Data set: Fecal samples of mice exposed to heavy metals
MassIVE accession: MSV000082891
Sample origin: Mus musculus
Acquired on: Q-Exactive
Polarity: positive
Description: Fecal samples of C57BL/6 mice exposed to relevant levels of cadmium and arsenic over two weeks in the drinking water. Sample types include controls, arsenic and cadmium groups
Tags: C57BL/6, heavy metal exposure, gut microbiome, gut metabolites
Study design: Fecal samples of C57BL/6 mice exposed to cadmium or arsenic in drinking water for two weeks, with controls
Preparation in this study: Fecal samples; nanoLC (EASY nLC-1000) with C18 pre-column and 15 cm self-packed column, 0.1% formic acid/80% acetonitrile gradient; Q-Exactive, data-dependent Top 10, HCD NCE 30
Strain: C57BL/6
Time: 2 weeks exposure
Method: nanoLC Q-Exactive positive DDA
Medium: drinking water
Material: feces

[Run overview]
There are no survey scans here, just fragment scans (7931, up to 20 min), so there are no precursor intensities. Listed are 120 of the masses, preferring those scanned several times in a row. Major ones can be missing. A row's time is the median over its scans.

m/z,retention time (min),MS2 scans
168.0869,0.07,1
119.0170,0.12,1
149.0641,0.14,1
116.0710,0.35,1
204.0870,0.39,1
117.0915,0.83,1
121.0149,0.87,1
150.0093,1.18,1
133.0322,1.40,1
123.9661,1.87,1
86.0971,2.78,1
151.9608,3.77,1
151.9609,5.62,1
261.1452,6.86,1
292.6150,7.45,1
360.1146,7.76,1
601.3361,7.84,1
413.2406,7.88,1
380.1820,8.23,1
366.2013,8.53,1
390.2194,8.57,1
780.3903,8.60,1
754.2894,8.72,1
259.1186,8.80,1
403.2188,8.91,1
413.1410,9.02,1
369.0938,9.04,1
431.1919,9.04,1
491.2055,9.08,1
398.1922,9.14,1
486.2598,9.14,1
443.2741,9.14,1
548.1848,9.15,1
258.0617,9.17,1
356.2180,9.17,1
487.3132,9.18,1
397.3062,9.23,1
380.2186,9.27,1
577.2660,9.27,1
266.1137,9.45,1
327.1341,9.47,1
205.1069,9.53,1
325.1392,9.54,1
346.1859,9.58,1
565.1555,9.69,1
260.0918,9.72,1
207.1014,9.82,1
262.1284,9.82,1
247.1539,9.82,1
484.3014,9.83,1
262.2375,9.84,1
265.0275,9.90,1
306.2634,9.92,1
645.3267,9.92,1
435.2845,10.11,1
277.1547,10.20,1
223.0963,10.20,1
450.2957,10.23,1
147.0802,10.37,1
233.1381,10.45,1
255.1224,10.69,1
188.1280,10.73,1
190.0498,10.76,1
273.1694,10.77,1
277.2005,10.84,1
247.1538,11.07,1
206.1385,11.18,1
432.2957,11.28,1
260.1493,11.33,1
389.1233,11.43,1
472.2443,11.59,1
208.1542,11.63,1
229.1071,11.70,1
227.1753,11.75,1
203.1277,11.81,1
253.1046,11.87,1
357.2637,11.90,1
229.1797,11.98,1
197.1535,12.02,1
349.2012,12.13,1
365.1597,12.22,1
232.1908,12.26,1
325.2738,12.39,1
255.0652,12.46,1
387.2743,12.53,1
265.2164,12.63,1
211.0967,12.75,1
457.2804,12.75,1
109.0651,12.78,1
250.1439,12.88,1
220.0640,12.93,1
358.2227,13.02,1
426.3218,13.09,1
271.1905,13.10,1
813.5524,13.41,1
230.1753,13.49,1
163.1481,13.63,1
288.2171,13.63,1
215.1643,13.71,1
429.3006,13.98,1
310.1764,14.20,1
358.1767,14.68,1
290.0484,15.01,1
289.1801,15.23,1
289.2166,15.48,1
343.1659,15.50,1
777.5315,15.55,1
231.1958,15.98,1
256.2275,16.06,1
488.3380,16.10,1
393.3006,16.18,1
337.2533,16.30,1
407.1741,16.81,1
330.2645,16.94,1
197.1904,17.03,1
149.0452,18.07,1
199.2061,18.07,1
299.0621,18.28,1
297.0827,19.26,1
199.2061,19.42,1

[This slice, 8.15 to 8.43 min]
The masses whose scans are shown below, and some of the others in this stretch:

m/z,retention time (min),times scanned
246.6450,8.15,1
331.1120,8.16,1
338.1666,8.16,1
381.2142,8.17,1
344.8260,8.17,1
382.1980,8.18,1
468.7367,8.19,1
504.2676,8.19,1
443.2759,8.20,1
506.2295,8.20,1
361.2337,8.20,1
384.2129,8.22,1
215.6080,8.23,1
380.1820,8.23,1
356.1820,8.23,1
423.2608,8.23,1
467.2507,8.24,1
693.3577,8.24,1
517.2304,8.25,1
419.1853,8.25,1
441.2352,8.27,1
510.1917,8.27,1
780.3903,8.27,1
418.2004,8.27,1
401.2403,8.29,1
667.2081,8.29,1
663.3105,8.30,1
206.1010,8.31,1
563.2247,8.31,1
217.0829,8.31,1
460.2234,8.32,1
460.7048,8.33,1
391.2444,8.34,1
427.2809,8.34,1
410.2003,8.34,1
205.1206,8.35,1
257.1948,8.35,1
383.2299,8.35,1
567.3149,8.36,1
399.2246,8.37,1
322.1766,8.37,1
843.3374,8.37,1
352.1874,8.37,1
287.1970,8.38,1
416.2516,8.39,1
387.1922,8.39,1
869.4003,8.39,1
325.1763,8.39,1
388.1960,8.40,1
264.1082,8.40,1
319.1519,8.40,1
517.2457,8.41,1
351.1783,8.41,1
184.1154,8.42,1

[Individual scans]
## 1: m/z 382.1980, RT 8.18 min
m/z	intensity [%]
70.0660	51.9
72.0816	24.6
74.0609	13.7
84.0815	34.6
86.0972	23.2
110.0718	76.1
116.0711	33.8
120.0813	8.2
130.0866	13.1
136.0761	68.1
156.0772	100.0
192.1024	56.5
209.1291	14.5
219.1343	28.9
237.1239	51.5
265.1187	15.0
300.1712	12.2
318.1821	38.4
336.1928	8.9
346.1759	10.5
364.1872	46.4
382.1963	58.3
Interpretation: Tentatively Tyr-Thr-Val, CC(C)C(NC(=O)C(NC(=O)C(N)Cc1ccc(O)cc1)C(C)O)C(=O)O or a related isomer (C18H27N3O6, [M+H]+).
Candidates for C18H27N3O6 [M+H]+, with the chance of each:
Tyr-Thr-Val, CC(C)C(NC(=O)C(NC(=O)C(N)Cc1ccc(O)cc1)C(C)O)C(=O)O (0.41)
something else (0.59)
Assigned peaks:
382.1963: precursor
364.1872: C18H26N3O5+ (loss of H2O)
346.1759: C18H24N3O4+ (loss of 2 H2O)
336.1928: C17H26N3O4+ (loss of CH2O2)
318.1821: C17H24N3O3+ (loss of CH2O2 + H2O)
300.1712: C17H22N3O2+
265.1187: C13H17N2O4+
237.1239: C12H17N2O3+
219.1343: C9H19N2O4+
209.1291: C11H17N2O2+
192.1024: C11H14NO2+
156.0772: C6H10N3O2+
136.0761: C8H10NO+
130.0866: C6H12NO2+
120.0813: C8H10N+
116.0711: C5H10NO2+
110.0718: C5H8N3+
86.0972: C5H12N+
84.0815: C5H10N+
74.0609: C3H8NO+
72.0816: C4H10N+
70.0660: C4H8N+

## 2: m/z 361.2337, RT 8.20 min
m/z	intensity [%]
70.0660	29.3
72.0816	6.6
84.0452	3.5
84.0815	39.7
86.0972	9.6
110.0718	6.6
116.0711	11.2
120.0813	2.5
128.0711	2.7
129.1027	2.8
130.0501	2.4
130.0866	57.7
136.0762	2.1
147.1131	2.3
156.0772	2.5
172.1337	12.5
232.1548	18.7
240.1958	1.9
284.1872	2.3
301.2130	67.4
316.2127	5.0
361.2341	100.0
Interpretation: Ion C17H33N2O6+, likely [M+H]+ of C17H32N2O6; structure open.
Assigned peaks:
361.2341: precursor
316.2127: C16H30NO5+ (loss of CH3NO)
301.2130: C15H29N2O4+ (loss of C2H4O2)
232.1548: C11H22NO4+
172.1337: C9H18NO2+
130.0866: C6H12NO2+
129.1027: C6H13N2O+
128.0711: C6H10NO2+
116.0711: C5H10NO2+
86.0972: C5H12N+
84.0815: C5H10N+
84.0452: C4H6NO+
72.0816: C4H10N+
70.0660: C4H8N+

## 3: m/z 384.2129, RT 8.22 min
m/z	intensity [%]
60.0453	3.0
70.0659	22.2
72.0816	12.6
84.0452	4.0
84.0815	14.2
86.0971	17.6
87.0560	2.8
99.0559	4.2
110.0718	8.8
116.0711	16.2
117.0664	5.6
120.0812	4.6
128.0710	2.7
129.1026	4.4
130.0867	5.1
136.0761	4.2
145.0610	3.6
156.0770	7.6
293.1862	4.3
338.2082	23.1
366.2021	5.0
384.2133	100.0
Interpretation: Tentatively CCCNC(=O)C1OC1C(=O)NC(C(=O)N1CCCC1C(=O)O)C(C)CC or a related isomer (C18H29N3O6, [M+H]+).
Candidates for C18H29N3O6 [M+H]+, with the chance of each:
CCCNC(=O)C1OC1C(=O)NC(C(=O)N1CCCC1C(=O)O)C(C)CC (0.15)
something else (0.85)
Assigned peaks:
384.2133: precursor
366.2021: C18H28N3O5+ (loss of H2O)
338.2082: C17H28N3O4+ (loss of CH2O2)
293.1862: C16H25N2O3+ (loss of C2H5NO3)
156.0770: C6H10N3O2+
145.0610: C5H9N2O3+
136.0761: C8H10NO+
130.0867: C6H12NO2+
129.1026: C6H13N2O+
128.0710: C6H10NO2+
120.0812: C8H10N+
117.0664: C4H9N2O2+
116.0711: C5H10NO2+
110.0718: C5H8N3+
99.0559: C4H7N2O+
87.0560: C3H7N2O+
86.0971: C5H12N+
84.0815: C5H10N+
84.0452: C4H6NO+
72.0816: C4H10N+
70.0659: C4H8N+
60.0453: C2H6NO+

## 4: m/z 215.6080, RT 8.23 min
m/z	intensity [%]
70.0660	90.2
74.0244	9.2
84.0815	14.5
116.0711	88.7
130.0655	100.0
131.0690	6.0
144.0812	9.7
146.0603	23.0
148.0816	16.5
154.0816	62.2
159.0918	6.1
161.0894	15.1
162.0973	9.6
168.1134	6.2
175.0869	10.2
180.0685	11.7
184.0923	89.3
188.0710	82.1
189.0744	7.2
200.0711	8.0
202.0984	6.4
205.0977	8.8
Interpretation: No confident match or formula.

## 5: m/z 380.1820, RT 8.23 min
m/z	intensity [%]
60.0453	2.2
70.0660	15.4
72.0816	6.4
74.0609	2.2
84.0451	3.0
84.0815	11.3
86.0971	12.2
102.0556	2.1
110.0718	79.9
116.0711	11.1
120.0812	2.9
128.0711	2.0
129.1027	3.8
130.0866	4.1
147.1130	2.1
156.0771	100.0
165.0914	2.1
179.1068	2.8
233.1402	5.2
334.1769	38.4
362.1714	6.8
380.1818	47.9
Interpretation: Ion C18H26N3O6+, likely [M+H]+ of C18H25N3O6; structure open. Likely class: Carboxylic acids and derivatives.
Assigned peaks:
380.1818: precursor
362.1714: C18H24N3O5+ (loss of H2O)
334.1769: C17H24N3O4+ (loss of CH2O2)
233.1402: C11H21O5+
156.0771: C6H10N3O2+
130.0866: C6H12NO2+
116.0711: C5H10NO2+
110.0718: C5H8N3+
86.0971: C5H12N+
84.0815: C5H10N+
72.0816: C4H10N+
70.0660: C4H8N+

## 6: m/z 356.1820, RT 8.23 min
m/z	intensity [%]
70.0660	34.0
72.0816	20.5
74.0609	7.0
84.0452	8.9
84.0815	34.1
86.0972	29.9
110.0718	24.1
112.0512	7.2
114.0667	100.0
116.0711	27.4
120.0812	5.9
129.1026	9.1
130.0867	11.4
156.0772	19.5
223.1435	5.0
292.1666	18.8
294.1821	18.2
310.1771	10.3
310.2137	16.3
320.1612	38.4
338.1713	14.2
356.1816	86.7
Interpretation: Ion formula C16H26N3O6+; adduct and structure open.
Assigned peaks:
356.1816: precursor
338.1713: C16H24N3O5+ (loss of H2O)
320.1612: C16H22N3O4+ (loss of 2 H2O)
310.1771: C15H24N3O4+ (loss of CH2O2)
294.1821: C15H24N3O3+ (loss of CH2O3)
292.1666: C15H22N3O3+ (loss of CH2O2 + H2O)
156.0772: C6H10N3O2+
130.0867: C6H12NO2+
129.1026: C6H13N2O+
120.0812: C8H10N+
114.0667: C4H8N3O+
112.0512: C4H6N3O+
110.0718: C5H8N3+
86.0972: C5H12N+
84.0815: C5H10N+
84.0452: C4H6NO+
74.0609: C3H8NO+
72.0816: C4H10N+
70.0660: C4H8N+

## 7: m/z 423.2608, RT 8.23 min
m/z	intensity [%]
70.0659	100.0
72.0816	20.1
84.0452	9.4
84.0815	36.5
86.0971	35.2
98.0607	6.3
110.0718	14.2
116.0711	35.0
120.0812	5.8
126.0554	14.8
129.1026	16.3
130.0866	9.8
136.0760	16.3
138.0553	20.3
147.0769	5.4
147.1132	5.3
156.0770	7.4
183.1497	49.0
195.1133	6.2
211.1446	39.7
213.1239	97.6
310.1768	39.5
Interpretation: Ion C21H35N4O5+, likely [M+H]+ of C21H34N4O5; structure open. Likely class: Polypeptides.
Candidates for C21H34N4O5 [M+H]+, with the chance of each:
CC(C)CC(N)C(=O)N1CCCC1C(=O)N1CCCC1C(=O)N1CCCC1C(=O)O (in silico) (0.12)
CCC(C)C(N)C(=O)N1CCCC1C(=O)N1CCCC1C(=O)N1CCCC1C(=O)O (in silico) (0.09)
something else (0.79)
Assigned peaks:
310.1768: C15H24N3O4+
213.1239: C10H17N2O3+
211.1446: C11H19N2O2+
195.1133: C10H15N2O2+
183.1497: C10H19N2O+
156.0770: C6H10N3O2+
147.1132: C6H15N2O2+
147.0769: C5H11N2O3+
138.0553: C7H8NO2+
136.0760: C8H10NO+
130.0866: C6H12NO2+
129.1026: C6H13N2O+
126.0554: C6H8NO2+
120.0812: C8H10N+
116.0711: C5H10NO2+
110.0718: C5H8N3+
98.0607: C5H8NO+
86.0971: C5H12N+
84.0815: C5H10N+
84.0452: C4H6NO+
72.0816: C4H10N+
70.0659: C4H8N+

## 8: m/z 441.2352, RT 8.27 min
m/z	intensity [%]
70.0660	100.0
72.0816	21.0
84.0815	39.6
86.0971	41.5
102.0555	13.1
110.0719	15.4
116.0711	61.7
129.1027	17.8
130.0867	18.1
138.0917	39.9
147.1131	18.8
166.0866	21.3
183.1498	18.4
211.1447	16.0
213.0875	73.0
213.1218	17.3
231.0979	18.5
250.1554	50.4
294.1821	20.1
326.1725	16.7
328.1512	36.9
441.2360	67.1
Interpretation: Ion C20H33N4O7+, likely [M+H]+ of C20H32N4O7; structure open.
Assigned peaks:
441.2360: precursor
328.1512: C14H22N3O6+
326.1725: C15H24N3O5+
294.1821: C15H24N3O3+
250.1554: C13H20N3O2+
231.0979: C9H15N2O5+
213.0875: C9H13N2O4+
211.1447: C11H19N2O2+
183.1498: C10H19N2O+
166.0866: C9H12NO2+
147.1131: C6H15N2O2+
138.0917: C8H12NO+
130.0867: C6H12NO2+
129.1027: C6H13N2O+
116.0711: C5H10NO2+
110.0719: C5H8N3+
102.0555: C4H8NO2+
86.0971: C5H12N+
84.0815: C5H10N+
72.0816: C4H10N+
70.0660: C4H8N+

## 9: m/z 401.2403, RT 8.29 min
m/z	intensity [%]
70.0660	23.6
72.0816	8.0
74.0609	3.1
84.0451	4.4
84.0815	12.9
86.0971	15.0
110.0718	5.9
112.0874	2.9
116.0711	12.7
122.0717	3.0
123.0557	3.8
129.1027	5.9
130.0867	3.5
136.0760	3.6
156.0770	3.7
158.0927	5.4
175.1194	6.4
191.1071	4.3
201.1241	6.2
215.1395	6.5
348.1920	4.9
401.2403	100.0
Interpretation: Comes out with scan 3, and the two masses fit one molecule, C18H29N3O6, as [M+H]+ there and [M+NH4]+ here. So this ion is probably C18H33N4O6+.
Assigned peaks:
401.2403: precursor
348.1920: C18H26N3O4+ (loss of 2 H2O + NH3)
215.1395: C10H19N2O3+
201.1241: C9H17N2O3+
191.1071: C12H15O2+
175.1194: C6H15N4O2+
158.0927: C6H12N3O2+
156.0770: C6H10N3O2+
136.0760: C8H10NO+
130.0867: C6H12NO2+
129.1027: C6H13N2O+
123.0557: C6H7N2O+
122.0717: C6H8N3+
116.0711: C5H10NO2+
112.0874: C5H10N3+
110.0718: C5H8N3+
86.0971: C5H12N+
84.0815: C5H10N+
84.0451: C4H6NO+
74.0609: C3H8NO+
72.0816: C4H10N+
70.0660: C4H8N+

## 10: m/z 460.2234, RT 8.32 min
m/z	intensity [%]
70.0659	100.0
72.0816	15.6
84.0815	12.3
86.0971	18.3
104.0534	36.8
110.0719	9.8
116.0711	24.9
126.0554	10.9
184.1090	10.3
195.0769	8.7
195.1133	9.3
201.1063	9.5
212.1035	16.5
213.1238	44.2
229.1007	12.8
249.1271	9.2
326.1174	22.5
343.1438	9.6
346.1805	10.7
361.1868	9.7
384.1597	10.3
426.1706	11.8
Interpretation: Ion C19H34N5O6S+, likely [M+H]+ of C19H33N5O6S; structure open.
Candidates for C19H33N5O6S [M+H]+, with the chance of each:
CSCCC(NC(=O)C1CCCN1C(=O)C(N)CC(N)=O)C(=O)NC(C(=O)O)C(C)C (in silico) (0.12)
something else (0.88)
Assigned peaks:
384.1597: C17H26N3O5S+ (loss of C2H8N2O)
361.1868: C18H25N4O4+
346.1805: C15H28N3O4S+
343.1438: C14H23N4O4S+
326.1174: C14H20N3O4S+
229.1007: C10H17N2O2S+
213.1238: C10H17N2O3+
212.1035: C9H14N3O3+
201.1063: C9H17N2OS+
195.1133: C10H15N2O2+
195.0769: C9H11N2O3+
184.1090: C8H14N3O2+
126.0554: C6H8NO2+
116.0711: C5H10NO2+
110.0719: C5H8N3+
104.0534: C4H10NS+
86.0971: C5H12N+
84.0815: C5H10N+
72.0816: C4H10N+
70.0659: C4H8N+

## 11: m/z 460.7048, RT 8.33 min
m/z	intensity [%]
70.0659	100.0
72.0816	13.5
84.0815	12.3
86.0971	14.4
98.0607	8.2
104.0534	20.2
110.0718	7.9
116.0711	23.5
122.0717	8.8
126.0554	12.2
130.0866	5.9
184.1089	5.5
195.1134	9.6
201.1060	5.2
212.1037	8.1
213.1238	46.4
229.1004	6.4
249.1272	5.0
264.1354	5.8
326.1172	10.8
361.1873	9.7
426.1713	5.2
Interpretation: Fragments with one fitting formula: 116.0711 C5H10NO2+, 98.0607 C5H8NO+, 86.0971 C5H12N+, 84.0815 C5H10N+, 72.0816 C4H10N+, 70.0659 C4H8N+. Possible markers: 70.0659 (proline immonium).

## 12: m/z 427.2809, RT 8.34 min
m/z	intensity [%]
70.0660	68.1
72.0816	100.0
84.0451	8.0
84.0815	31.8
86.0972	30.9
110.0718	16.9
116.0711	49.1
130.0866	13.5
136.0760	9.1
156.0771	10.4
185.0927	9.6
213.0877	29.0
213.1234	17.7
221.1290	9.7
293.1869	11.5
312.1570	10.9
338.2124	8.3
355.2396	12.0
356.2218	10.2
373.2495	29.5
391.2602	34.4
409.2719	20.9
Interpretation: Ion C22H39N2O6+, likely [M+H]+ of C22H38N2O6; structure open. Likely class: Carboxylic acids and derivatives.
Assigned peaks:
409.2719: C22H37N2O5+ (loss of H2O)
391.2602: C22H35N2O4+ (loss of 2 H2O)
373.2495: C22H33N2O3+ (loss of 3 H2O)
356.2218: C22H30NO3+
355.2396: C22H31N2O2+
338.2124: C22H28NO2+
312.1570: C16H24O6+•
293.1869: C16H25N2O3+
221.1290: C12H17N2O2+
213.1234: C10H17N2O3+
213.0877: C9H13N2O4+
185.0927: C8H13N2O3+
136.0760: C8H10NO+
130.0866: C6H12NO2+
116.0711: C5H10NO2+
86.0972: C5H12N+
84.0815: C5H10N+
84.0451: C4H6NO+
72.0816: C4H10N+
70.0660: C4H8N+

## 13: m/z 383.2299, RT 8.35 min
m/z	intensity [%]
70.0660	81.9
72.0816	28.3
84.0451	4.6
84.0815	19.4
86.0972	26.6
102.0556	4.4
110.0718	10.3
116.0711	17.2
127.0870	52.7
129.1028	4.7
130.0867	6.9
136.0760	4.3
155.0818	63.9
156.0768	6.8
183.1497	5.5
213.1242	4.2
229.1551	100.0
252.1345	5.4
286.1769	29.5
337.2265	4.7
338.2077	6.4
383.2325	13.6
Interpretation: Ion C18H31N4O5+, likely [M+H]+ of C18H30N4O5; structure open. Likely class: Polypeptides.
Assigned peaks:
383.2325: precursor
338.2077: C17H28N3O4+ (loss of CH3NO)
337.2265: C17H29N4O3+ (loss of CH2O2)
286.1769: C13H24N3O4+ (loss of C5H7NO)
252.1345: C12H18N3O3+
229.1551: C11H21N2O3+
213.1242: C10H17N2O3+
183.1497: C10H19N2O+
156.0768: C6H10N3O2+
155.0818: C7H11N2O2+
136.0760: C8H10NO+
130.0867: C6H12NO2+
129.1028: C6H13N2O+
127.0870: C6H11N2O+
116.0711: C5H10NO2+
110.0718: C5H8N3+
102.0556: C4H8NO2+
86.0972: C5H12N+
84.0815: C5H10N+
84.0451: C4H6NO+
72.0816: C4H10N+
70.0660: C4H8N+

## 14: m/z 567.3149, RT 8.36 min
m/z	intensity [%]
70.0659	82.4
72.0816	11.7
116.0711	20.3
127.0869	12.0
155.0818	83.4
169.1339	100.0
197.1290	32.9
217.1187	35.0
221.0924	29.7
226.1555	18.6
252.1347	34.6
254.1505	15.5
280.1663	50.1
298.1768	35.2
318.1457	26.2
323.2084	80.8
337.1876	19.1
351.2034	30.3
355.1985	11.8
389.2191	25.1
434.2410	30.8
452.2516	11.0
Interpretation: Ion C26H43N6O8+, likely [M+H]+ of C26H42N6O8; structure open. Likely class: Polypeptides.
Candidates for C26H42N6O8 [M+H]+, with the chance of each:
CC(C)C(NC(=O)C1CCCN1C(=O)CNC(=O)C1CCCN1)C(=O)NC(C(=O)N1CCCC1C(=O)O)C(C)O (in silico) (0.21)
something else (0.79)
Assigned peaks:
452.2516: C21H34N5O6+
434.2410: C21H32N5O5+
355.1985: C16H27N4O5+
318.1457: C16H20N3O4+
298.1768: C14H24N3O4+
280.1663: C14H22N3O3+
254.1505: C12H20N3O3+
252.1347: C12H18N3O3+
226.1555: C11H20N3O2+
221.0924: C11H13N2O3+
217.1187: C9H17N2O4+
197.1290: C10H17N2O2+
169.1339: C9H17N2O+
155.0818: C7H11N2O2+
127.0869: C6H11N2O+
116.0711: C5H10NO2+
72.0816: C4H10N+
70.0659: C4H8N+

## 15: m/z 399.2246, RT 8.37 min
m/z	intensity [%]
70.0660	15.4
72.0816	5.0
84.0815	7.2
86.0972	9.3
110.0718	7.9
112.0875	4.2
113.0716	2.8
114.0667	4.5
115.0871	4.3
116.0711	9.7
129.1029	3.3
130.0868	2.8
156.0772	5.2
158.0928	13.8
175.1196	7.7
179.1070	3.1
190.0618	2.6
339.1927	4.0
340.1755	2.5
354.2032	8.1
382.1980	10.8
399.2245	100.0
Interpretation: Ion C18H31N4O6+, likely [M+H]+ of C18H30N4O6; structure open.
Assigned peaks:
399.2245: precursor
382.1980: C18H28N3O6+ (loss of NH3)
354.2032: C17H28N3O5+ (loss of CH3NO)
339.1927: C17H27N2O5+ (loss of CH4N2O)
190.0618: C9H8N3O2+
179.1070: C11H15O2+
175.1196: C6H15N4O2+
158.0928: C6H12N3O2+
156.0772: C6H10N3O2+
130.0868: C6H12NO2+
129.1029: C6H13N2O+
116.0711: C5H10NO2+
115.0871: C5H11N2O+
114.0667: C4H8N3O+
113.0716: C5H9N2O+
112.0875: C5H10N3+
110.0718: C5H8N3+
86.0972: C5H12N+
84.0815: C5H10N+
72.0816: C4H10N+
70.0660: C4H8N+

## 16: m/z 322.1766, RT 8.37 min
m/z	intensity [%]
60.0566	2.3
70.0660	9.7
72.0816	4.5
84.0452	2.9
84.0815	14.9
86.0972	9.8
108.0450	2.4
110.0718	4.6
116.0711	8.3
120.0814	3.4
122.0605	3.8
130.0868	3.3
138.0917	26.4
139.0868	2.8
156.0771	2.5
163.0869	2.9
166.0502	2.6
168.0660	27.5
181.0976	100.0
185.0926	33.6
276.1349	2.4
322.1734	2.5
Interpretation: Tentative composition C16H24N3O4+. This ion alone may not settle the call.
Assigned peaks:
185.0926: C8H13N2O3+
181.0976: C9H13N2O2+
168.0660: C8H10NO3+
138.0917: C8H12NO+
116.0711: C5H10NO2+
110.0718: C5H8N3+
86.0972: C5H12N+
84.0815: C5H10N+
72.0816: C4H10N+
70.0660: C4H8N+

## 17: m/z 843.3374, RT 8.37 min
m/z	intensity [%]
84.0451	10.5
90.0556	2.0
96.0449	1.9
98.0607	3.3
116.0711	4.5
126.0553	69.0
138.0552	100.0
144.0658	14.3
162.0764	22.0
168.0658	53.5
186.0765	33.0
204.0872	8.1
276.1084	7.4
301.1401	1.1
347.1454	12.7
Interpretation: Fragments with one fitting formula: 144.0658 C6H10NO3+, 84.0451 C4H6NO+.

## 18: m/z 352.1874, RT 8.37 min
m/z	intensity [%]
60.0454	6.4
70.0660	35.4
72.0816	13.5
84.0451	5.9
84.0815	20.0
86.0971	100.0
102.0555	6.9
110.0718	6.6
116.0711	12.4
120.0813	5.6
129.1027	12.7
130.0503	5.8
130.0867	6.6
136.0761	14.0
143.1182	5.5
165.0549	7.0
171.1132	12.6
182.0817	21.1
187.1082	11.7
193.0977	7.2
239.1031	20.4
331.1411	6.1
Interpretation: Ion C17H26N3O5+, likely [M+H]+ of C17H25N3O5; structure open.
Candidates for C17H25N3O5 [M+H]+, with the chance of each:
Gly-Leu-Tyr, CC(C)CC(NC(=O)CN)C(=O)NC(Cc1ccc(O)cc1)C(=O)O (0.07)
Gly-Ile-Tyr, CCC(C)C(NC(=O)CN)C(=O)NC(Cc1ccc(O)cc1)C(=O)O (0.06)
Ile-Gly-Tyr, CCC(C)C(N)C(=O)NCC(=O)NC(Cc1ccc(O)cc1)C(=O)O (0.06)
Leu-Gly-Tyr, CC(C)CC(N)C(=O)NCC(=O)NC(Cc1ccc(O)cc1)C(=O)O (0.05)
something else (0.76)
Assigned peaks:
239.1031: C11H15N2O4+
193.0977: C10H13N2O2+
187.1082: C8H15N2O3+
182.0817: C9H12NO3+
171.1132: C8H15N2O2+
165.0549: C9H9O3+
143.1182: C7H15N2O+
136.0761: C8H10NO+
130.0867: C6H12NO2+
130.0503: C5H8NO3+
129.1027: C6H13N2O+
120.0813: C8H10N+
116.0711: C5H10NO2+
110.0718: C5H8N3+
102.0555: C4H8NO2+
86.0971: C5H12N+
84.0815: C5H10N+
84.0451: C4H6NO+
72.0816: C4H10N+
70.0660: C4H8N+
60.0454: C2H6NO+

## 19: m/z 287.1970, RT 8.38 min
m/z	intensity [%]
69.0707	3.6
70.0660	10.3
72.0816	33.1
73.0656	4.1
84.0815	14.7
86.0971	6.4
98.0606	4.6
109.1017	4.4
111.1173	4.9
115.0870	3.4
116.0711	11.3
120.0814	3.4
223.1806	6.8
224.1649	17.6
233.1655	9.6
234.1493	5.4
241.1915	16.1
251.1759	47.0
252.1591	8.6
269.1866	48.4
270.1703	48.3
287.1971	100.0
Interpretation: Tentatively the lipid FA 10:2;O3 amide of putrescine (C14H26N2O4, [M+H]+).
Assigned peaks:
287.1971: precursor
270.1703: C14H24NO4+ (loss of NH3)
269.1866: C14H25N2O3+ (loss of H2O)
252.1591: C14H22NO3+ (loss of H2O + NH3)
251.1759: C14H23N2O2+ (loss of 2 H2O)
241.1915: C13H25N2O2+ (loss of CH2O2)
234.1493: C14H20NO2+ (loss of 2 H2O + NH3)
233.1655: C14H21N2O+ (loss of 3 H2O)
224.1649: C13H22NO2+ (loss of CH5NO2)
223.1806: C13H23N2O+ (loss of CH2O2 + H2O)
120.0814: C8H10N+
116.0711: C5H10NO2+
115.0870: C5H11N2O+
111.1173: C8H15+
109.1017: C8H13+
98.0606: C5H8NO+
86.0971: C5H12N+
84.0815: C5H10N+
73.0656: C4H9O+
72.0816: C4H10N+
70.0660: C4H8N+
69.0707: C5H9+

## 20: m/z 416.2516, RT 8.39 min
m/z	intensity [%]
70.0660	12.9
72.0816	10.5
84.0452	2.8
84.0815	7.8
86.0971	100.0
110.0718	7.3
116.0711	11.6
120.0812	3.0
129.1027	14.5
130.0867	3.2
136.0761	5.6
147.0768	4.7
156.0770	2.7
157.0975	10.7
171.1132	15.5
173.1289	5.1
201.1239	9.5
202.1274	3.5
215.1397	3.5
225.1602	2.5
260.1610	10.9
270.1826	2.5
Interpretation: Ion C18H34N5O6+, likely [M+H]+ of C18H33N5O6; structure open. Likely class: Polypeptides.
Assigned peaks:
260.1610: C11H22N3O4+
201.1239: C9H17N2O3+
173.1289: C8H17N2O2+
171.1132: C8H15N2O2+
157.0975: C7H13N2O2+
147.0768: C5H11N2O3+
136.0761: C8H10NO+
129.1027: C6H13N2O+
116.0711: C5H10NO2+
110.0718: C5H8N3+
86.0971: C5H12N+
84.0815: C5H10N+
72.0816: C4H10N+
70.0660: C4H8N+

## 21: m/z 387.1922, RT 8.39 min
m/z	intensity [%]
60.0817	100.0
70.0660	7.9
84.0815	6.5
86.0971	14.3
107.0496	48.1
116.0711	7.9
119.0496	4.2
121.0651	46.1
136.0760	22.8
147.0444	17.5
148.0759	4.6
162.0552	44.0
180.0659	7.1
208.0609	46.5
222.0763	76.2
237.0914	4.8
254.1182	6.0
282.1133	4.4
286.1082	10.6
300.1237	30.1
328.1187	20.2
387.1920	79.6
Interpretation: Ion C21H27N2O5+, likely [M]+ of C21H27N2O5; structure open. Likely class: Carboxylic acids and derivatives.
Candidates for C21H27N2O5 [M]+, with the chance of each:
C[N+](C)(C)C(Cc1ccc(O)cc1)C(=O)NC(Cc1ccc(O)cc1)C(=O)O (in silico) (0.22)
something else (0.78)
Assigned peaks:
387.1920: precursor
328.1187: C18H18NO5+ (loss of C3H9N)
300.1237: C17H18NO4+ (loss of C4H9NO)
286.1082: C16H16NO4+
282.1133: C17H16NO3+
254.1182: C16H16NO2+
237.0914: C16H13O2+
222.0763: C11H12NO4+
208.0609: C10H10NO4+
180.0659: C9H10NO3+
162.0552: C9H8NO2+
148.0759: C9H10NO+
147.0444: C9H7O2+
136.0760: C8H10NO+
121.0651: C8H9O+
119.0496: C8H7O+
116.0711: C5H10NO2+
107.0496: C7H7O+
86.0971: C5H12N+
84.0815: C5H10N+
70.0660: C4H8N+
60.0817: C3H10N+

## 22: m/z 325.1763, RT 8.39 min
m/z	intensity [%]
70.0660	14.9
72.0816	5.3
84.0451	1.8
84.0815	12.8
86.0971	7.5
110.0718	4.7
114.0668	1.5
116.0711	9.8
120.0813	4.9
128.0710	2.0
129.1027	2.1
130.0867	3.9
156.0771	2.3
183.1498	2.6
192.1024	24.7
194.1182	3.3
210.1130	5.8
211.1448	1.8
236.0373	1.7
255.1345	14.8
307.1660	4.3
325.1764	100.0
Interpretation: Tentative composition C16H25N2O5+. This spectrum alone may not be enough to confirm it.
Assigned peaks:
325.1764: precursor
307.1660: C16H23N2O4+ (loss of H2O)
255.1345: C12H19N2O4+ (loss of C4H6O)
211.1448: C11H19N2O2+
210.1130: C11H16NO3+
194.1182: C11H16NO2+
192.1024: C11H14NO2+
183.1498: C10H19N2O+
130.0867: C6H12NO2+
129.1027: C6H13N2O+
128.0710: C6H10NO2+
120.0813: C8H10N+
116.0711: C5H10NO2+
86.0971: C5H12N+
84.0815: C5H10N+
84.0451: C4H6NO+
72.0816: C4H10N+
70.0660: C4H8N+

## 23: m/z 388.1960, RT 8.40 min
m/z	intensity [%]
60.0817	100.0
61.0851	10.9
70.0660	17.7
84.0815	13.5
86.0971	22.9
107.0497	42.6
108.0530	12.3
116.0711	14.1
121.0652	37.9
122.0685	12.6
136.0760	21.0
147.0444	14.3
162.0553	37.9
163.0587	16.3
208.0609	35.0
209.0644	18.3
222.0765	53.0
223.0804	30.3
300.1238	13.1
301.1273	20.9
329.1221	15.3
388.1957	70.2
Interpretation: Ion C21H27N2O5+, likely [M]+ of C21H27N2O5; structure open. The selected precursor is its M+1 isotope peak.

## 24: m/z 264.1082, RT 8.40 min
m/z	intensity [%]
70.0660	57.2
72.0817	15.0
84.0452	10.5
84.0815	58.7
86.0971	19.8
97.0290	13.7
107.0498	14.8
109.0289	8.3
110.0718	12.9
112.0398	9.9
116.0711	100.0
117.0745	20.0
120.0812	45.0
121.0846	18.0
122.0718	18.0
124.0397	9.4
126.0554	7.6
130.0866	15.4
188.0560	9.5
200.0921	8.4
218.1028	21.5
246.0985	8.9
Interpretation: Precursor loses CH2O2 to 218.1028, C6H12O6 to 84.0452. Formula candidates: C10H18NO7+, score 0.87. The first would be C10H17NO7 as [M+H]+. Assuming C10H18NO7+: assigned ions: 246.0985 C10H16NO6+, 218.1028 C9H16NO5+, 200.0921 C9H14NO4+, 188.0560 C7H10NO5+, 130.0866 C6H12NO2+, 126.0554 C6H8NO2+, 124.0397 C6H6NO2+, 120.0812 C8H10N+, 116.0711 C5H10NO2+, 112.0398 C5H6NO2+, 109.0289 C6H5O2+, 107.0498 C7H7O+, 97.0290 C5H5O2+, 86.0971 C5H12N+, 84.0815 C5H10N+, 84.0452 C4H6NO+, 72.0817 C4H10N+, 70.0660 C4H8N+.

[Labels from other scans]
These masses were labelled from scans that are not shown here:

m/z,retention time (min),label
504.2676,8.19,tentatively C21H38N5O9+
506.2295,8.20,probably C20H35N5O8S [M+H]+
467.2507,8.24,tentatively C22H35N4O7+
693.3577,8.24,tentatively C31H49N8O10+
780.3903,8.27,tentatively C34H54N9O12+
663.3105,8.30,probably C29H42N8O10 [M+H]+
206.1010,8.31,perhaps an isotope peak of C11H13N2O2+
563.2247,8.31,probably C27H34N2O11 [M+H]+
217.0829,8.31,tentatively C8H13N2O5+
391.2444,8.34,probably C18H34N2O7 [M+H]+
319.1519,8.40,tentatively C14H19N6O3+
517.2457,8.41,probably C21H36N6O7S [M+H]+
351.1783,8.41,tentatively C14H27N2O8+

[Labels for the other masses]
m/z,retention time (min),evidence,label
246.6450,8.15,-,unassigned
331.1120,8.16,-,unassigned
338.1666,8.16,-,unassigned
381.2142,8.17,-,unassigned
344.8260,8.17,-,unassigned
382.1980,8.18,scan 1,"tentatively Tyr-Thr-Val or an isomer, C18H27N3O6 [M+H]+"
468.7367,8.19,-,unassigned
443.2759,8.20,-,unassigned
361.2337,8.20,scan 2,probably C17H32N2O6 [M+H]+
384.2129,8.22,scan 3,"tentatively CCCNC(=O)C1OC1C(=O)NC(C(=O)N1CCCC1C(=O)O)C(C)CC or an isomer, C18H29N3O6 [M+H]+"
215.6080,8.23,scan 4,unassigned
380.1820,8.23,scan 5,probably C18H25N3O6 [M+H]+
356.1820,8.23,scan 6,C16H26N3O6+
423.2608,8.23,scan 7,probably C21H34N4O5 [M+H]+
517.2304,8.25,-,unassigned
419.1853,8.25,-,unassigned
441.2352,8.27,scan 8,probably C20H32N4O7 [M+H]+
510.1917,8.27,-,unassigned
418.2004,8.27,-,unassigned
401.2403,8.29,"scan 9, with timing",probably [M+NH4]+ of the molecule that gives 384.2129 (C18H29N3O6)
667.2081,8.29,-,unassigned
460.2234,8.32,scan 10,probably C19H33N5O6S [M+H]+
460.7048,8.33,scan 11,unassigned
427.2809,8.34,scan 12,probably C22H38N2O6 [M+H]+
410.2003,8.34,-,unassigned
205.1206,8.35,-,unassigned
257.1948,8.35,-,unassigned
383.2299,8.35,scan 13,probably C18H30N4O5 [M+H]+
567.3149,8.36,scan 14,probably C26H42N6O8 [M+H]+
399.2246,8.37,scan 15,probably C18H30N4O6 [M+H]+
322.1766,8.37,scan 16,tentatively C16H24N3O4+
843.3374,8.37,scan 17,unassigned
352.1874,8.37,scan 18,probably C17H25N3O5 [M+H]+
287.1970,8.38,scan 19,"tentatively FA 10:2;O3 amide of putrescine, C14H26N2O4 [M+H]+"
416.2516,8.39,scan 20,probably C18H33N5O6 [M+H]+
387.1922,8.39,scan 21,probably C21H27N2O5 [M]+
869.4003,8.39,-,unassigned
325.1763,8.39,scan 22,tentatively C16H25N2O5+
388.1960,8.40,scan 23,perhaps an isotope peak of C21H27N2O5+
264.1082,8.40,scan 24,unassigned
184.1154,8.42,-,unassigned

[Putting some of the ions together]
- At 8.22 min, 2 masses probably come from one molecule, tentatively CCCNC(=O)C1OC1C(=O)NC(C(=O)N1CCCC1C(=O)O)C(C)CC or an isomer (C18H29N3O6): 384.2129 [M+H]+ and 401.2403 [M+NH4]+.